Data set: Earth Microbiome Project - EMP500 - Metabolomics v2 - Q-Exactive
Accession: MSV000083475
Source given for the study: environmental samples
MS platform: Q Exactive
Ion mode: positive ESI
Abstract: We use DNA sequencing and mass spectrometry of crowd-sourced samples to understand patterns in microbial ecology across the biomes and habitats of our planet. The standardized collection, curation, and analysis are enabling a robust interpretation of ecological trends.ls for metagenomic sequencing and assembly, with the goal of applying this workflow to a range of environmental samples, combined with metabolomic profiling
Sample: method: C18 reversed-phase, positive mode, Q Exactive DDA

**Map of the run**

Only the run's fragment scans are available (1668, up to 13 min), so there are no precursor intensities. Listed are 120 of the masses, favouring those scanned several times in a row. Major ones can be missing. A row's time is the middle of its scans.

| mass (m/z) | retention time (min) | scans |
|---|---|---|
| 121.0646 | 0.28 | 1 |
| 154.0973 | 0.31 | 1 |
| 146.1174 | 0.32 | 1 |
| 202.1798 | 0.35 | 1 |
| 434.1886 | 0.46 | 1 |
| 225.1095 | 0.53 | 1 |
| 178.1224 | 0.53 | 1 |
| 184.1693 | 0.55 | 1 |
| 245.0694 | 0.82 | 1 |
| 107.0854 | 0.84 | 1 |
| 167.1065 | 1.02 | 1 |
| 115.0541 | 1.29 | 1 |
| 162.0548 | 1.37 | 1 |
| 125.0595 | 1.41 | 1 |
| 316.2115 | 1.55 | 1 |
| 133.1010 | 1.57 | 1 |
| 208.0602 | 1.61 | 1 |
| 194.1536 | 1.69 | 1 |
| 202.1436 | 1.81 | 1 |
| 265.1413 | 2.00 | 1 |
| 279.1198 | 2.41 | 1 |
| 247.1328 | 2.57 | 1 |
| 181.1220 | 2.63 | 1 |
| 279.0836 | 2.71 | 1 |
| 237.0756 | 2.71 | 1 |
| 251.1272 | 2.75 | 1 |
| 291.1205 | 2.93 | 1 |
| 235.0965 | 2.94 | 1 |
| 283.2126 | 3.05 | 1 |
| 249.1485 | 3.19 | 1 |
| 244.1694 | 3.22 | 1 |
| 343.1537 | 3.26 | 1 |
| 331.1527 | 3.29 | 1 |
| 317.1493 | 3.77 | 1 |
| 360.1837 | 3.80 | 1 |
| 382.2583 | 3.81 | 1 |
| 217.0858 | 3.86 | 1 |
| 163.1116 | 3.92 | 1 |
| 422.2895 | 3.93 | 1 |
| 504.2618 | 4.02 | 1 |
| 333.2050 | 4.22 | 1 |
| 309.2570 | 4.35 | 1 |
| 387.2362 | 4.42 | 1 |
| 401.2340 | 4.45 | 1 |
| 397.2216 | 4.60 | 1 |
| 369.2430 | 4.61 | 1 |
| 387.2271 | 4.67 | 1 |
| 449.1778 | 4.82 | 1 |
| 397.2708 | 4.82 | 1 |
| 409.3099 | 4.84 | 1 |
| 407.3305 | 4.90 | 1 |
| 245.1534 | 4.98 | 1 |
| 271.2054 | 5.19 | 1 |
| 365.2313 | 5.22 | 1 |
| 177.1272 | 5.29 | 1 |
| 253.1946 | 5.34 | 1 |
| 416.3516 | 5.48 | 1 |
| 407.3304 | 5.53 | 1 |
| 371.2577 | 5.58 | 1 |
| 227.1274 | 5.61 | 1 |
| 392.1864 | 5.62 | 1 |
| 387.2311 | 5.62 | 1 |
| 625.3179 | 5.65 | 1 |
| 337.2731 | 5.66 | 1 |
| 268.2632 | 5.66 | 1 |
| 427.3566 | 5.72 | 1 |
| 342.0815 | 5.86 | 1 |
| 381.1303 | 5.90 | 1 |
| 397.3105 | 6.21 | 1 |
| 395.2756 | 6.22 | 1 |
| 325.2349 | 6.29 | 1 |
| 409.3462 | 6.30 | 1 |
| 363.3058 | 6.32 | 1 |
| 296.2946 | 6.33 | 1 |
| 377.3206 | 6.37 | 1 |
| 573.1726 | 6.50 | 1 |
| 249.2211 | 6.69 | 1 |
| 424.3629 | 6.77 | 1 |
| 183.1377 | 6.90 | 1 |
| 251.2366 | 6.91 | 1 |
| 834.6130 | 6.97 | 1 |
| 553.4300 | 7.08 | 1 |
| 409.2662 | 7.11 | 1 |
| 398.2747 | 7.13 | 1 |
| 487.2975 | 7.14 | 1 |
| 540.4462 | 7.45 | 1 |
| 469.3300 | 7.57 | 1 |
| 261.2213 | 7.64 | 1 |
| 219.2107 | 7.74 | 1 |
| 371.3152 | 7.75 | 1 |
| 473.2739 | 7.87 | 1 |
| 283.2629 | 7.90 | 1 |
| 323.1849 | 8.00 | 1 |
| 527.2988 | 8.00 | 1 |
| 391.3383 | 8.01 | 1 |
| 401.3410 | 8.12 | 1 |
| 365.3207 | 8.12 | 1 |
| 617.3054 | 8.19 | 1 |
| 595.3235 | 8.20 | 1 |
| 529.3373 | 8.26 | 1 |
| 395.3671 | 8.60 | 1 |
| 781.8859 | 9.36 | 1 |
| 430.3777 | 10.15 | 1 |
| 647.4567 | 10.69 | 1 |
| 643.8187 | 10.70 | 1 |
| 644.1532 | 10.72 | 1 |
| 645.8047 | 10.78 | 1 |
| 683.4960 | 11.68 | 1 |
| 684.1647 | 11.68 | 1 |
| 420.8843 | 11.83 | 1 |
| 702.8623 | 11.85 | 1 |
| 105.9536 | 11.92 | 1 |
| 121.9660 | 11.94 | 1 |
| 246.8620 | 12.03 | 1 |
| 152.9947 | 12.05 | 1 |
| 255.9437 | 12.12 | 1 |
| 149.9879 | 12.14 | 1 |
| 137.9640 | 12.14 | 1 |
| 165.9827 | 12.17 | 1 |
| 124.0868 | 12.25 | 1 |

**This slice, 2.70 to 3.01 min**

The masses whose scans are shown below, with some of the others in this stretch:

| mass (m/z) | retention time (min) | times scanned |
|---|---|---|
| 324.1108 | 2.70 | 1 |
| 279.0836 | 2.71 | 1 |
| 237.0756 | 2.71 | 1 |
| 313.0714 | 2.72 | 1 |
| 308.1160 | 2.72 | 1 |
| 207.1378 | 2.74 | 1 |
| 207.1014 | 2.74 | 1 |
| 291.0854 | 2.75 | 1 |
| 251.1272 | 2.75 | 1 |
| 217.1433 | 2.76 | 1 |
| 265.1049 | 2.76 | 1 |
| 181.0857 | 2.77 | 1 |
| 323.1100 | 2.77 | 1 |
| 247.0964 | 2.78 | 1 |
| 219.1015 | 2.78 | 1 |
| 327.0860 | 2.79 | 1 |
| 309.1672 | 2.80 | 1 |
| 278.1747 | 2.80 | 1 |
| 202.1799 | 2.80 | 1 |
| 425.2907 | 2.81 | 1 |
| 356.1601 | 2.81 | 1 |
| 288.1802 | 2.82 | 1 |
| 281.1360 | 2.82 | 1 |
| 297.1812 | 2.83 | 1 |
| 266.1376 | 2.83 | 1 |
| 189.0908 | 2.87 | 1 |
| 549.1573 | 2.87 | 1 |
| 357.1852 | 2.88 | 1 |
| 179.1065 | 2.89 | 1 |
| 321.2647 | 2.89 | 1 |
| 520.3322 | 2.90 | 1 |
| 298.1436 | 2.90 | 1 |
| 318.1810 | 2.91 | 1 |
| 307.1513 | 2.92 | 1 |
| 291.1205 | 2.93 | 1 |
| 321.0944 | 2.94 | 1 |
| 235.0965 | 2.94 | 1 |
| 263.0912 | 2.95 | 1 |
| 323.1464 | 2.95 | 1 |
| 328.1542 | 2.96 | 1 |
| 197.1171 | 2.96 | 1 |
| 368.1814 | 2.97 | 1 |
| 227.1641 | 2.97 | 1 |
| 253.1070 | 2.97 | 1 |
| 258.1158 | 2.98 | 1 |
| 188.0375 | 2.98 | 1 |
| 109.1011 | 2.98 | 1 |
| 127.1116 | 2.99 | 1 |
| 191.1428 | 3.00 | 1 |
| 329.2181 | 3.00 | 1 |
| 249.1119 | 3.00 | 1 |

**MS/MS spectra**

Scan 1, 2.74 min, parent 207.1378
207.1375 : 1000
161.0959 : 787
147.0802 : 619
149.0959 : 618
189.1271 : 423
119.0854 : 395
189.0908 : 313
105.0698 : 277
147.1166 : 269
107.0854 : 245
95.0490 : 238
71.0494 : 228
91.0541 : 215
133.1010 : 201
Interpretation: Ion C13H19O2+, likely [M+H]+ of C13H18O2; structure open.
Annotated peaks:
71.0494 C4H7O+
91.0541 C7H7+
95.0490 C6H7O+
105.0698 C8H9+
107.0854 C8H11+
119.0854 C9H11+ (C4H8O2 lost)
147.0802 C10H11O+ (C3H8O lost)
147.1166 C11H15+ (C2H4O2 lost)
149.0959 C10H13O+ (C3H6O lost)
161.0959 C11H13O+ (C2H6O lost)
189.1271 C13H17O+ (H2O lost)
207.1375 precursor
Possible structures for C13H18O2 [M+H]+ (probability):
4-Oxo-b-ionone, CC(=O)C=CC1=C(C)C(=O)CCC1(C)C 0.07
CC1=CCC2(O1)C(C)=CC(=O)CC2(C)C 0.06
3,5,5-trimethyl-4-[(E)-3-oxobut-1-enyl]cyclohex-3-en-1-one, CC(=O)C=CC1=C(C)CC(=O)CC1(C)C 0.05
not listed 0.82

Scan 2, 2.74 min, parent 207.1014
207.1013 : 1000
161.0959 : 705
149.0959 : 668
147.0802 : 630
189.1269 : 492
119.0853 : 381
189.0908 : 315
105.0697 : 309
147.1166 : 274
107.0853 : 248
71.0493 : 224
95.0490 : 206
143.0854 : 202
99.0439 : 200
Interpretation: The ion is C12H15O3+.
Annotated peaks:
71.0493 C4H7O+
95.0490 C6H7O+
99.0439 C5H7O2+
105.0697 C8H9+
107.0853 C8H11+
119.0853 C9H11+ (C3H4O3 lost)
143.0854 C11H11+ (CH2O2 + H2O lost)
147.0802 C10H11O+ (C2H4O2 lost)
149.0959 C10H13O+ (C2H2O2 lost)
161.0959 C11H13O+ (CH2O2 lost)
189.0908 C12H13O2+ (H2O lost)
207.1013 precursor

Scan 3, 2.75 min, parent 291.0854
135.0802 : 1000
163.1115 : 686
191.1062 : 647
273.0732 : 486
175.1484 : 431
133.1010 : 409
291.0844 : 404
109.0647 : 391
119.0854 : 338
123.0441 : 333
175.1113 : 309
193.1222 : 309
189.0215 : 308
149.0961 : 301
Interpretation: By mass alone: 163.1115 C11H15O+, 149.0961 C10H13O+, 135.0802 C9H11O+, 123.0441 C7H7O2+, 119.0854 C9H11+, 109.0647 C7H9O+.

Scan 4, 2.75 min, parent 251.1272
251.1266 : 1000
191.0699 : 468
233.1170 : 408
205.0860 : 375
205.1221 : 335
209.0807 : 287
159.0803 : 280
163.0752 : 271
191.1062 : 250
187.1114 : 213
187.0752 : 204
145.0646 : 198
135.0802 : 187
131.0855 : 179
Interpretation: The ion is C14H19O4+.
Annotated peaks:
131.0855 C10H11+
135.0802 C9H11O+
145.0646 C10H9O+
159.0803 C11H11O+ (C3H8O3 lost)
163.0752 C10H11O2+ (C4H8O2 lost)
187.0752 C12H11O2+
187.1114 C13H15O+ (CH2O2 + H2O lost)
191.0699 C11H11O3+ (C3H8O lost)
191.1062 C12H15O2+ (C2H4O2 lost)
205.0860 C12H13O3+ (C2H6O lost)
205.1221 C13H17O2+ (CH2O2 lost)
209.0807 C11H13O4+ (C3H6 lost)
233.1170 C14H17O3+ (H2O lost)
251.1266 precursor

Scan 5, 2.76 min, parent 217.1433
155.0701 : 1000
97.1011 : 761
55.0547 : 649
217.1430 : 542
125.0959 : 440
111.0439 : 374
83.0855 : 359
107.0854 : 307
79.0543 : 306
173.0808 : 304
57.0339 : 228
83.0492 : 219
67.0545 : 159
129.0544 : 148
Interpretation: Tentatively the lipid MG 8:0;O (C11H22O5, [M+H-H2O]+).
Annotated peaks:
55.0547 C4H7+
57.0339 C3H5O+
67.0545 C5H7+
79.0543 C6H7+
83.0492 C5H7O+
83.0855 C6H11+
97.1011 C7H13+
107.0854 C8H11+
111.0439 C6H7O2+
125.0959 C8H13O+ (C3H8O3 lost)
129.0544 C6H9O3+ (C5H12O lost)
155.0701 C8H11O3+
173.0808 C8H13O4+ (C3H8 lost)
217.1430 precursor

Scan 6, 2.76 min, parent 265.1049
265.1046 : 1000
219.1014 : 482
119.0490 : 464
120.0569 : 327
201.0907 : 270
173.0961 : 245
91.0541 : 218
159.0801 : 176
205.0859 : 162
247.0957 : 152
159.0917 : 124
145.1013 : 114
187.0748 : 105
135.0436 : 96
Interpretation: Tentative composition C12H18NaO5+. This ion alone may not settle the call.
Annotated peaks:
91.0541 C7H7+
119.0490 C8H7O+
120.0569 C8H8O+•
135.0436 C8H7O2+
145.1013 C11H13+
159.0801 C11H11O+
173.0961 C12H13O+
187.0748 C12H11O2+
205.0859 C12H13O3+
265.1046 precursor

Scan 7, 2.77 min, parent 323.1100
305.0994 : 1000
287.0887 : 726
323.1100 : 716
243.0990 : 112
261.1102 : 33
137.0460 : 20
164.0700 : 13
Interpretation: The ion is C14H20NaO7+.
Annotated peaks:
243.0990 C13H16NaO3+ (CH4O4 lost)
305.0994 C14H18NaO6+ (H2O lost)
323.1100 precursor

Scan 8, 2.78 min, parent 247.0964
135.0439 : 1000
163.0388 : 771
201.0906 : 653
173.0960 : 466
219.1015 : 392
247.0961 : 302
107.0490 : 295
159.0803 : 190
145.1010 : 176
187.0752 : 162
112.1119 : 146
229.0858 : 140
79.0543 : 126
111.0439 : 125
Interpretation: The ion is C14H15O4+.
Annotated peaks:
79.0543 C6H7+
107.0490 C7H7O+
111.0439 C6H7O2+
135.0439 C8H7O2+
145.1010 C11H13+
159.0803 C11H11O+ (C3H4O3 lost)
163.0388 C9H7O3+ (C5H8O lost)
173.0960 C12H13O+ (C2H2O3 lost)
187.0752 C12H11O2+ (C2H4O2 lost)
201.0906 C13H13O2+ (CH2O2 lost)
219.1015 C13H15O3+ (CO lost)
229.0858 C14H13O3+ (H2O lost)
247.0961 precursor

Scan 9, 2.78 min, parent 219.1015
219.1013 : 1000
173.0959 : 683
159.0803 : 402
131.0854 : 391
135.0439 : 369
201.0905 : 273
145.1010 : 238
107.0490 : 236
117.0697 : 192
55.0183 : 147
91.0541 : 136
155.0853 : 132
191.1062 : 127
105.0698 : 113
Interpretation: The ion is C13H15O3+.
Annotated peaks:
55.0183 C3H3O+
91.0541 C7H7+
105.0698 C8H9+
107.0490 C7H7O+
117.0697 C9H9+
131.0854 C10H11+ (C3H4O3 lost)
135.0439 C8H7O2+ (C5H8O lost)
145.1010 C11H13+ (C2H2O3 lost)
155.0853 C12H11+ (CH2O2 + H2O lost)
159.0803 C11H11O+ (C2H4O2 lost)
173.0959 C12H13O+ (CH2O2 lost)
191.1062 C12H15O2+ (CO lost)
201.0905 C13H13O2+ (H2O lost)
219.1013 precursor

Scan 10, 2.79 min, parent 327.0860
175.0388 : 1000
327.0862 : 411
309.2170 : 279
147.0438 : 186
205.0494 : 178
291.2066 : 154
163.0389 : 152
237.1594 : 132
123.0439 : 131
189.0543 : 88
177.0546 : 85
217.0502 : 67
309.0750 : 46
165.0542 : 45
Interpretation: The ion is C18H15O6+.
Annotated peaks:
123.0439 C7H7O2+
147.0438 C9H7O2+
163.0389 C9H7O3+
165.0542 C9H9O3+
175.0388 C10H7O3+
177.0546 C10H9O3+
189.0543 C11H9O3+
205.0494 C11H9O4+
217.0502 C12H9O4+
309.0750 C18H13O5+ (H2O lost)
327.0862 precursor

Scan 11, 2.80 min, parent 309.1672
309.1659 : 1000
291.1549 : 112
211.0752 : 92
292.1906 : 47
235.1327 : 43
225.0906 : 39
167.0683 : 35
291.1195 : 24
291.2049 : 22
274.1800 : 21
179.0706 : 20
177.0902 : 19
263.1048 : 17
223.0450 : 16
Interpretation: Tentative composition C15H26NaO5+.

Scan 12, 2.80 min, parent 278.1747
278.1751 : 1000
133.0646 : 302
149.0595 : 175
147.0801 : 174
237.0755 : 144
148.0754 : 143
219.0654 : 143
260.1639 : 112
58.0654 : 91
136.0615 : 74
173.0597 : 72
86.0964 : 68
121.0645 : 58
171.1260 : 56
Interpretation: The ion is C16H24NO3+.
Annotated peaks:
58.0654 C3H8N+
86.0964 C5H12N+
121.0645 C8H9O+
133.0646 C9H9O+
147.0801 C10H11O+
148.0754 C9H10NO+
149.0595 C9H9O2+
260.1639 C16H22NO2+ (H2O lost)
278.1751 precursor

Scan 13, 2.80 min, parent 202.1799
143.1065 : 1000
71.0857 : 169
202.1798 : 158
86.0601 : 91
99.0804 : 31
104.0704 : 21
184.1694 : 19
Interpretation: The ion is C11H24NO2+. Likely class: Organonitrogen compounds.
Annotated peaks:
71.0857 C5H11+
86.0601 C4H8NO+
143.1065 C8H15O2+ (C3H9N lost)
202.1798 precursor

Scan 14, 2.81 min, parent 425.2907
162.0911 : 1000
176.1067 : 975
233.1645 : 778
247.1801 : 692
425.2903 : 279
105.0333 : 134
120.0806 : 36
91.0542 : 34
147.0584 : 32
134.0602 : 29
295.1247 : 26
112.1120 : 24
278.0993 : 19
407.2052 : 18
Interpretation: Ion C25H37N4O2+, likely [M+H]+ of C25H36N4O2; structure open. Likely class: Benzene and substituted derivatives.
Annotated peaks:
105.0333 C7H5O+
162.0911 C10H12NO+
176.1067 C11H14NO+
233.1645 C14H21N2O+
247.1801 C15H23N2O+
425.2903 precursor
Possible structures for C25H36N4O2 [M+H]+ (probability):
O=C(Cc1ccccc1)NCCCNCCCCNCCCNC(=O)c1ccccc1 (in silico) 0.13
not listed 0.87

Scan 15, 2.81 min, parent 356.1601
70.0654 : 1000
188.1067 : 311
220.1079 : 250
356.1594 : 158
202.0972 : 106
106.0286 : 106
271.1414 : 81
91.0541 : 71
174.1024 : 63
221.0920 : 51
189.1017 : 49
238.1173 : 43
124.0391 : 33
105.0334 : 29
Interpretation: Ion C19H22N3O4+, likely [M+H]+ of C19H21N3O4; structure open.
Annotated peaks:
70.0654 C4H8N+
91.0541 C7H7+
106.0286 C6H4NO+
174.1024 C10H12N3+
188.1067 C12H14NO+
189.1017 C11H13N2O+
202.0972 C11H12N3O+
220.1079 C11H14N3O2+
221.0920 C11H13N2O3+
356.1594 precursor

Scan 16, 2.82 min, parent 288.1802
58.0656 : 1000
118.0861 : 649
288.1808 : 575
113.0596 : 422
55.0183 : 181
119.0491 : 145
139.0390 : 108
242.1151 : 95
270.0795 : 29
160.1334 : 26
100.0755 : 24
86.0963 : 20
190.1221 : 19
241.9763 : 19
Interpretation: Tentative composition C14H26NO5+.
Annotated peaks:
55.0183 C3H3O+
58.0656 C3H8N+
113.0596 C6H9O2+
118.0861 C5H12NO2+
119.0491 C8H7O+
139.0390 C7H7O3+
288.1808 precursor

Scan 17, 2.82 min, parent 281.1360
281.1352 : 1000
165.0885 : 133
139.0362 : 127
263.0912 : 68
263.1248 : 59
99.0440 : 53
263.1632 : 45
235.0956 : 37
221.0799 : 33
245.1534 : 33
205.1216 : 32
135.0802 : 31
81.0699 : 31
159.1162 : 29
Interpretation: Tentative composition C13H22NaO5+.
Annotated peaks:
81.0699 C6H9+
99.0440 C5H7O2+
135.0802 C9H11O+
139.0362 C5H8NaO3+
159.1162 C12H15+
165.0885 C8H14NaO2+
205.1216 C13H17O2+
263.1248 C13H20NaO4+ (H2O lost)
281.1352 precursor

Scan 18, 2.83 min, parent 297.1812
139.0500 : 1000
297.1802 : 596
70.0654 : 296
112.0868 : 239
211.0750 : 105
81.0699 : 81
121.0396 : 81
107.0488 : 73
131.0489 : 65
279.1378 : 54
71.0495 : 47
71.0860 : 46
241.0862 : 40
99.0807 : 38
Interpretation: Tentative composition C15H25N2O4+. This scan alone may not settle the call.
Annotated peaks:
70.0654 C4H8N+
71.0495 C4H7O+
71.0860 C5H11+
81.0699 C6H9+
107.0488 C7H7O+
121.0396 C6H5N2O+
131.0489 C9H7O+
139.0500 C6H7N2O2+
297.1802 precursor

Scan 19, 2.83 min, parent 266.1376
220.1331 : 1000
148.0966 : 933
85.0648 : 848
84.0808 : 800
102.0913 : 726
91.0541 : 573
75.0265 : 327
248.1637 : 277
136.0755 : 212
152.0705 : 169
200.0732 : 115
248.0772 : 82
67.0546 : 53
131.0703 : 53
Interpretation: Precursor loses CH2O2 to 220.1331. Tentative formulas, best first: C14H20NO4+ 0.88. Top candidate: [M+H]+ of C14H19NO4. If C14H20NO4+: assigned ions: 220.1331 C13H18NO2+, 152.0705 C8H10NO2+, 148.0966 C6H14NO3+, 136.0755 C8H10NO+, 131.0703 C6H11O3+, 102.0913 C5H12NO+, 91.0541 C7H7+, 85.0648 C5H9O+, 84.0808 C5H10N+, 67.0546 C5H7+.

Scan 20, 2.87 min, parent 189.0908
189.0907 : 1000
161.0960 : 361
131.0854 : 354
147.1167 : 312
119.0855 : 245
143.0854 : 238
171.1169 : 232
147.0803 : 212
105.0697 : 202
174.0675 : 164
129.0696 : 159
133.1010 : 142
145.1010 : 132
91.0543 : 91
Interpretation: The ion is C12H13O2+.
Annotated peaks:
91.0543 C7H7+ (C5H6O2 lost)
105.0697 C8H9+ (C4H4O2 lost)
119.0855 C9H11+ (C3H2O2 lost)
129.0696 C10H9+ (C2H4O2 lost)
131.0854 C10H11+ (C2H2O2 lost)
143.0854 C11H11+ (CH2O2 lost)
145.1010 C11H13+ (CO2 lost)
147.0803 C10H11O+ (C2H2O lost)
161.0960 C11H13O+ (CO lost)
174.0675 C11H10O2+•
189.0907 precursor

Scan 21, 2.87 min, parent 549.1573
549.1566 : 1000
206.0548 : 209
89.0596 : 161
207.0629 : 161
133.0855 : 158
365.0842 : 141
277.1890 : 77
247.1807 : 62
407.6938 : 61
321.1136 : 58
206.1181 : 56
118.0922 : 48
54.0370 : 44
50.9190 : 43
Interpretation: Ion C24H30NaO13+, likely [M+Na]+ of C24H30O13; structure open.
Annotated peaks:
89.0596 C4H9O2+
206.0548 C9H11NaO4+•
207.0629 C9H12NaO4+
365.0842 C15H18NaO9+
549.1566 precursor
Possible structures for C24H30O13 [M+Na]+ (probability):
COc1cc(C(=O)OCC2OC(Oc3c(OC)cc(CO)cc3OC)C(O)C(O)C2O)cc(OC)c1O (in silico) 0.16
COc1cc(C(=O)OCC2OC(Oc3cc(OC)c(OC)c(OC)c3)C(O)C(O)C2O)cc(OC)c1O 0.07
COc1cc(OC)c(OC2OC(COC(=O)c3cc(OC)c(O)c(OC)c3)C(O)C(O)C2O)c(OC)c1 (in silico) 0.03
not listed 0.74

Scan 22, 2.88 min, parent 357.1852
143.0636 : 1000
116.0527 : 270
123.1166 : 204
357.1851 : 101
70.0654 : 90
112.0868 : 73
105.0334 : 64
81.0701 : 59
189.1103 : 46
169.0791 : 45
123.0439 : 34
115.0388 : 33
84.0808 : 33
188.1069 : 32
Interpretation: By mass alone: 123.1166 C9H15+, 112.0868 C5H10N3+, 81.0701 C6H9+, 70.0654 C4H8N+. Tentative formulas, best first: C18H25N6S+ 0.11.

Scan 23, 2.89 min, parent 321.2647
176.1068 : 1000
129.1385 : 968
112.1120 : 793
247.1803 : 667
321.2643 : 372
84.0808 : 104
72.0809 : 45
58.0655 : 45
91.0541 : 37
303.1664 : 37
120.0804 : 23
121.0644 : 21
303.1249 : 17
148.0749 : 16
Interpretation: [M+H]+ of C18H32N4O; best candidate, uncertain: NCCCNCCCCNCCCNC(=O)Cc1ccccc1. Likely class: Benzene and substituted derivatives.
Annotated peaks:
58.0655 C3H8N+
72.0809 C4H10N+
84.0808 C5H10N+
112.1120 C7H14N+
129.1385 C7H17N2+
176.1068 C11H14NO+
247.1803 C15H23N2O+ (C3H10N2 lost)
321.2643 precursor
Possible structures for C18H32N4O [M+H]+ (probability):
NCCCNCCCCNCCCNC(=O)Cc1ccccc1 0.70
not listed 0.30

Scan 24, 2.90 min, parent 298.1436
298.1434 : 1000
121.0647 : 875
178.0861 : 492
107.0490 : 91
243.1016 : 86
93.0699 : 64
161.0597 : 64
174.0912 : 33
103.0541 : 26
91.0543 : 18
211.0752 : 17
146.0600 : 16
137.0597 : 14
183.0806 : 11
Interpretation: The ion is C18H20NO3+.
Annotated peaks:
93.0699 C7H9+
107.0490 C7H7O+
121.0647 C8H9O+
161.0597 C10H9O2+
178.0861 C10H12NO2+
243.1016 C15H15O3+ (C3H5N lost)
298.1434 precursor

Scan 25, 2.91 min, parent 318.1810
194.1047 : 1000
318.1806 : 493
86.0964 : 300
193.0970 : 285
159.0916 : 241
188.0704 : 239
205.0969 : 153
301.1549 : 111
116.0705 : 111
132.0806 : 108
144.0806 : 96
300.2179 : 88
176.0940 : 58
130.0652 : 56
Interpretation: Tentative composition C17H24N3O3+.
Annotated peaks:
86.0964 C5H12N+
116.0705 C5H10NO2+
130.0652 C9H8N+
132.0806 C9H10N+
144.0806 C10H10N+
159.0916 C10H11N2+
188.0704 C11H10NO2+
193.0970 C10H13N2O2+
194.1047 C10H14N2O2+•
205.0969 C11H13N2O2+
301.1549 C17H21N2O3+ (NH3 lost)
318.1806 precursor

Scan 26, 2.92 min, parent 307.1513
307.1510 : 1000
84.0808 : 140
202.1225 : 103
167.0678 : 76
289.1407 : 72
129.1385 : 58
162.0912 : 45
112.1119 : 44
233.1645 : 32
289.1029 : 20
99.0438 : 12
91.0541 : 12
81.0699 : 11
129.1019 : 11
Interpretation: Precursor loses H2O to 289.1407. By mass alone: 129.1385 C7H17N2+, 129.1019 C6H13N2O+, 112.1119 C7H14N+, 99.0438 C5H7O2+, 91.0541 C7H7+, 84.0808 C5H10N+, 81.0699 C6H9+.

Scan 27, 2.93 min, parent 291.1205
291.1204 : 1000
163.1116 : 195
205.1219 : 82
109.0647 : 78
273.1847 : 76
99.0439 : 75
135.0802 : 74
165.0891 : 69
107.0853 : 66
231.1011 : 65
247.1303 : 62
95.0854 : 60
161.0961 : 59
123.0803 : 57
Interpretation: Ion C14H20NaO5+, likely [M+Na]+ of C14H20O5; structure open.
Annotated peaks:
95.0854 C7H11+
99.0439 C5H7O2+
107.0853 C8H11+
109.0647 C7H9O+
123.0803 C8H11O+
135.0802 C9H11O+
161.0961 C11H13O+
163.1116 C11H15O+
165.0891 C8H14NaO2+
205.1219 C13H17O2+ (CH3NaO3 lost)
231.1011 C14H15O3+
247.1303 C13H20NaO3+ (CO2 lost)
291.1204 precursor

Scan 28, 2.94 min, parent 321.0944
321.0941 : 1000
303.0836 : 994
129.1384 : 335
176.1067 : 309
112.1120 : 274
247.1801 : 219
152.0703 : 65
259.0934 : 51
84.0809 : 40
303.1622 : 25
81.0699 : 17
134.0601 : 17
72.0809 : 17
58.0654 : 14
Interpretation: Tentative composition C14H18NaO7+. This scan alone may not settle the call.

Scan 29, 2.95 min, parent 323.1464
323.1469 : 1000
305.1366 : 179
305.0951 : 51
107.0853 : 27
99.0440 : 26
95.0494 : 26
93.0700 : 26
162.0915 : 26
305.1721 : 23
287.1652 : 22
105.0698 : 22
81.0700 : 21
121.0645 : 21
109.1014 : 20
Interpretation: Precursor loses H2O to 305.1366. By mass alone: 121.0645 C8H9O+, 109.1014 C8H13+, 107.0853 C8H11+, 105.0698 C8H9+, 99.0440 C5H7O2+, 95.0494 C6H7O+, 93.0700 C7H9+, 81.0700 C6H9+.

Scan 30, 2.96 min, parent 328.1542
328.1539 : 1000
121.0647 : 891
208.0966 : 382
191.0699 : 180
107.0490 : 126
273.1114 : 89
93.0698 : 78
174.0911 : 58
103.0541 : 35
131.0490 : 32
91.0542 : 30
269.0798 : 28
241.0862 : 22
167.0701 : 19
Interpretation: [M+H]+ of C19H21NO4; best candidate, uncertain: COc1cc(C=CC=NCCc2ccc(O)cc2)cc(OC)c1O. Likely class: Phenols.
Annotated peaks:
93.0698 C7H9+
107.0490 C7H7O+
121.0647 C8H9O+
174.0911 C11H12NO+
191.0699 C11H11O3+
208.0966 C11H14NO3+
273.1114 C16H17O4+ (C3H5N lost)
328.1539 precursor
Possible structures for C19H21NO4 [M+H]+ (probability):
COc1cc(C=CC=NCCc2ccc(O)cc2)cc(OC)c1O 0.54
not listed 0.46

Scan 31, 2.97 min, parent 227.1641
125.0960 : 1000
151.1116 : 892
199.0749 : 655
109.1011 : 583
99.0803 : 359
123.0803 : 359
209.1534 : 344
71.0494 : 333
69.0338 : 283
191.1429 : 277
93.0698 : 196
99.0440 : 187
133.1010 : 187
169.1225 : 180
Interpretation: Ion C13H23O3+, likely [M+H]+ of C13H22O3; structure open.
Annotated peaks:
69.0338 C4H5O+
71.0494 C4H7O+
93.0698 C7H9+
99.0440 C5H7O2+
99.0803 C6H11O+
109.1011 C8H13+
123.0803 C8H11O+
125.0960 C8H13O+
151.1116 C10H15O+ (C3H8O2 lost)
169.1225 C10H17O2+ (C3H6O lost)
191.1429 C13H19O+ (2 H2O lost)
209.1534 C13H21O2+ (H2O lost)
Possible structures for C13H22O3 [M+H]+ (probability):
6,6-dimethyl-2,5,10-undecanetrione, CC(=O)CCCC(C)(C)C(=O)CCC(C)=O 0.19
not listed 0.81

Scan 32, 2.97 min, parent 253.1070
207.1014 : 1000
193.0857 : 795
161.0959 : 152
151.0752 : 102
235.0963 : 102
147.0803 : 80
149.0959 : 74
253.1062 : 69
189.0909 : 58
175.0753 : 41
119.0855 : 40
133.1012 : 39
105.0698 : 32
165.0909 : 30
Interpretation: Ion C13H17O5+, likely [M+H]+ of C13H16O5; structure open.
Annotated peaks:
147.0803 C10H11O+
149.0959 C10H13O+
151.0752 C9H11O2+
161.0959 C11H13O+ (C2H4O4 lost)
175.0753 C11H11O2+ (C2H6O3 lost)
189.0909 C12H13O2+ (CH2O2 + H2O lost)
193.0857 C11H13O3+ (C2H4O2 lost)
207.1014 C12H15O3+ (CH2O2 lost)
235.0963 C13H15O4+ (H2O lost)
253.1062 precursor

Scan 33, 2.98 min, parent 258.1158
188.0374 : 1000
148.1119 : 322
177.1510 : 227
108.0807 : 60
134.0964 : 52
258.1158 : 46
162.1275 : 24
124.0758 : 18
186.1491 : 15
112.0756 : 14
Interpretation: Level 4: C12H19NO3S | [M+H]+.
Annotated peaks:
108.0807 C7H10N+
134.0964 C9H12N+
148.1119 C10H14N+
177.1510 C12H19N+•
188.0374 C7H10NO3S+ (C5H10 lost)
258.1158 precursor

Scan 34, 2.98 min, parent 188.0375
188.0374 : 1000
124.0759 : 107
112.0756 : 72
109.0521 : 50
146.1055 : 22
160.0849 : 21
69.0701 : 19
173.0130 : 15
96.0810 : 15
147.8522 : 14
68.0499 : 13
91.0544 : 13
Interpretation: Tentative composition C7H10NO3S+.
Annotated peaks:
68.0499 C4H6N+
69.0701 C5H9+
91.0544 C7H7+ (H3NO3S lost)
96.0810 C6H10N+ (CO3S lost)
109.0521 C6H7NO+•
112.0756 C6H10NO+ (CO2S lost)
124.0759 C7H10NO+ (O2S lost)
173.0130 C6H7NO3S+•
188.0374 precursor

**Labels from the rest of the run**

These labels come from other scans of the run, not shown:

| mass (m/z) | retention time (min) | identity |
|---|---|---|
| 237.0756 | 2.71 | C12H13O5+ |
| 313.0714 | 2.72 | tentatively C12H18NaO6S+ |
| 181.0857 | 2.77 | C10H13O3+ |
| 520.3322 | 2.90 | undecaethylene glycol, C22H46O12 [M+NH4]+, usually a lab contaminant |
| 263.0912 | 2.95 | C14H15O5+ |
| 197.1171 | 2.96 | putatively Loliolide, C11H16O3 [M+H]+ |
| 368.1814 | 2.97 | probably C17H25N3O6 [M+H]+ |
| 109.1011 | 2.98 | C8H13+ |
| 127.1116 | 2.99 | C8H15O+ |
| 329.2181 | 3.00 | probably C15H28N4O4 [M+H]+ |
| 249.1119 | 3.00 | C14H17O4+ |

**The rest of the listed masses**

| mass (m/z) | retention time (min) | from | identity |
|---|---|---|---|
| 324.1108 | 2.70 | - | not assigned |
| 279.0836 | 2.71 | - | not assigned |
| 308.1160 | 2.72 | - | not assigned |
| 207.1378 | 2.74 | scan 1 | probably C13H18O2 [M+H]+ |
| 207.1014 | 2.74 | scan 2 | C12H15O3+ |
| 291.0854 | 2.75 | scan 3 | not assigned |
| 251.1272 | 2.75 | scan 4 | C14H19O4+ |
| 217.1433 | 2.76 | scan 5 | tentatively MG 8:0;O, C11H22O5 [M+H-H2O]+ |
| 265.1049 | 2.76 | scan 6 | tentatively C12H18NaO5+ |
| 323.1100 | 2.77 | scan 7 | C14H20NaO7+ |
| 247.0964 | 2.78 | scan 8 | C14H15O4+ |
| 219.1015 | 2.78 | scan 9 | C13H15O3+ |
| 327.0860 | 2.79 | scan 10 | C18H15O6+ |
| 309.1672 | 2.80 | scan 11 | tentatively C15H26NaO5+ |
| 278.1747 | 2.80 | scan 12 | C16H24NO3+ |
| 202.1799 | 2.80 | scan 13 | C11H24NO2+ |
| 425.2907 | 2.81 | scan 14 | probably C25H36N4O2 [M+H]+ |
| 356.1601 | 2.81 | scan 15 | probably C19H21N3O4 [M+H]+ |
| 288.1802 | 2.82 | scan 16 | tentatively C14H26NO5+ |
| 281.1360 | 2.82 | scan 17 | tentatively C13H22NaO5+ |
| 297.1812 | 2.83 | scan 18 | tentatively C15H25N2O4+ |
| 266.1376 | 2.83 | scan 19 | not assigned |
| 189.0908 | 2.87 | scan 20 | C12H13O2+ |
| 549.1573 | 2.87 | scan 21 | probably C24H30O13 [M+Na]+ |
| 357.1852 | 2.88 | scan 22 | not assigned |
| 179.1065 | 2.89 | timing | probably [M+H-H2O]+ of the molecule that gives 197.1171 (putatively Loliolide) |
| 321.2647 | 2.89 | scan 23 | tentatively NCCCNCCCCNCCCNC(=O)Cc1ccccc1, C18H32N4O [M+H]+ |
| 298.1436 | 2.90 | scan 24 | C18H20NO3+ |
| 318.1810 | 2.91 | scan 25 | tentatively C17H24N3O3+ |
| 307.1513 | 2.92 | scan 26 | not assigned |
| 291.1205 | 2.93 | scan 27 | probably C14H20O5 [M+Na]+ |
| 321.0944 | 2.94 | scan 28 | tentatively C14H18NaO7+ |
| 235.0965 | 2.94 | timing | probably [M+H-H2O]+ of the molecule that gives 253.1070 (C13H16O5) |
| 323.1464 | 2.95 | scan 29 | not assigned |
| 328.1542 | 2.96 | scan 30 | tentatively COc1cc(C=CC=NCCc2ccc(O)cc2)cc(OC)c1O, C19H21NO4 [M+H]+ |
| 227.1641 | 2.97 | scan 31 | probably C13H22O3 [M+H]+ |
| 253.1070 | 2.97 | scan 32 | probably C13H16O5 [M+H]+ |
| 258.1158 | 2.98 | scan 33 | probably C12H19NO3S [M+H]+ |
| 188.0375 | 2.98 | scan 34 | tentatively C7H10NO3S+ |
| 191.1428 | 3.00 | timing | probably [M+H-2H2O]+ of the molecule that gives 227.1641 (C13H22O3) |

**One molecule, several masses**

- At 2.96 min, 2 masses probably come from one molecule, putatively Loliolide (C11H16O3): 197.1171 [M+H]+ and 179.1065 [M+H-H2O]+.
- At 2.97 min, 2 masses probably come from one molecule, C13H22O3: 227.1641 [M+H]+ and 191.1428 [M+H-2H2O]+.
- At 2.97 min, 2 masses probably come from one molecule, C13H16O5: 253.1070 [M+H]+ and 235.0965 [M+H-H2O]+.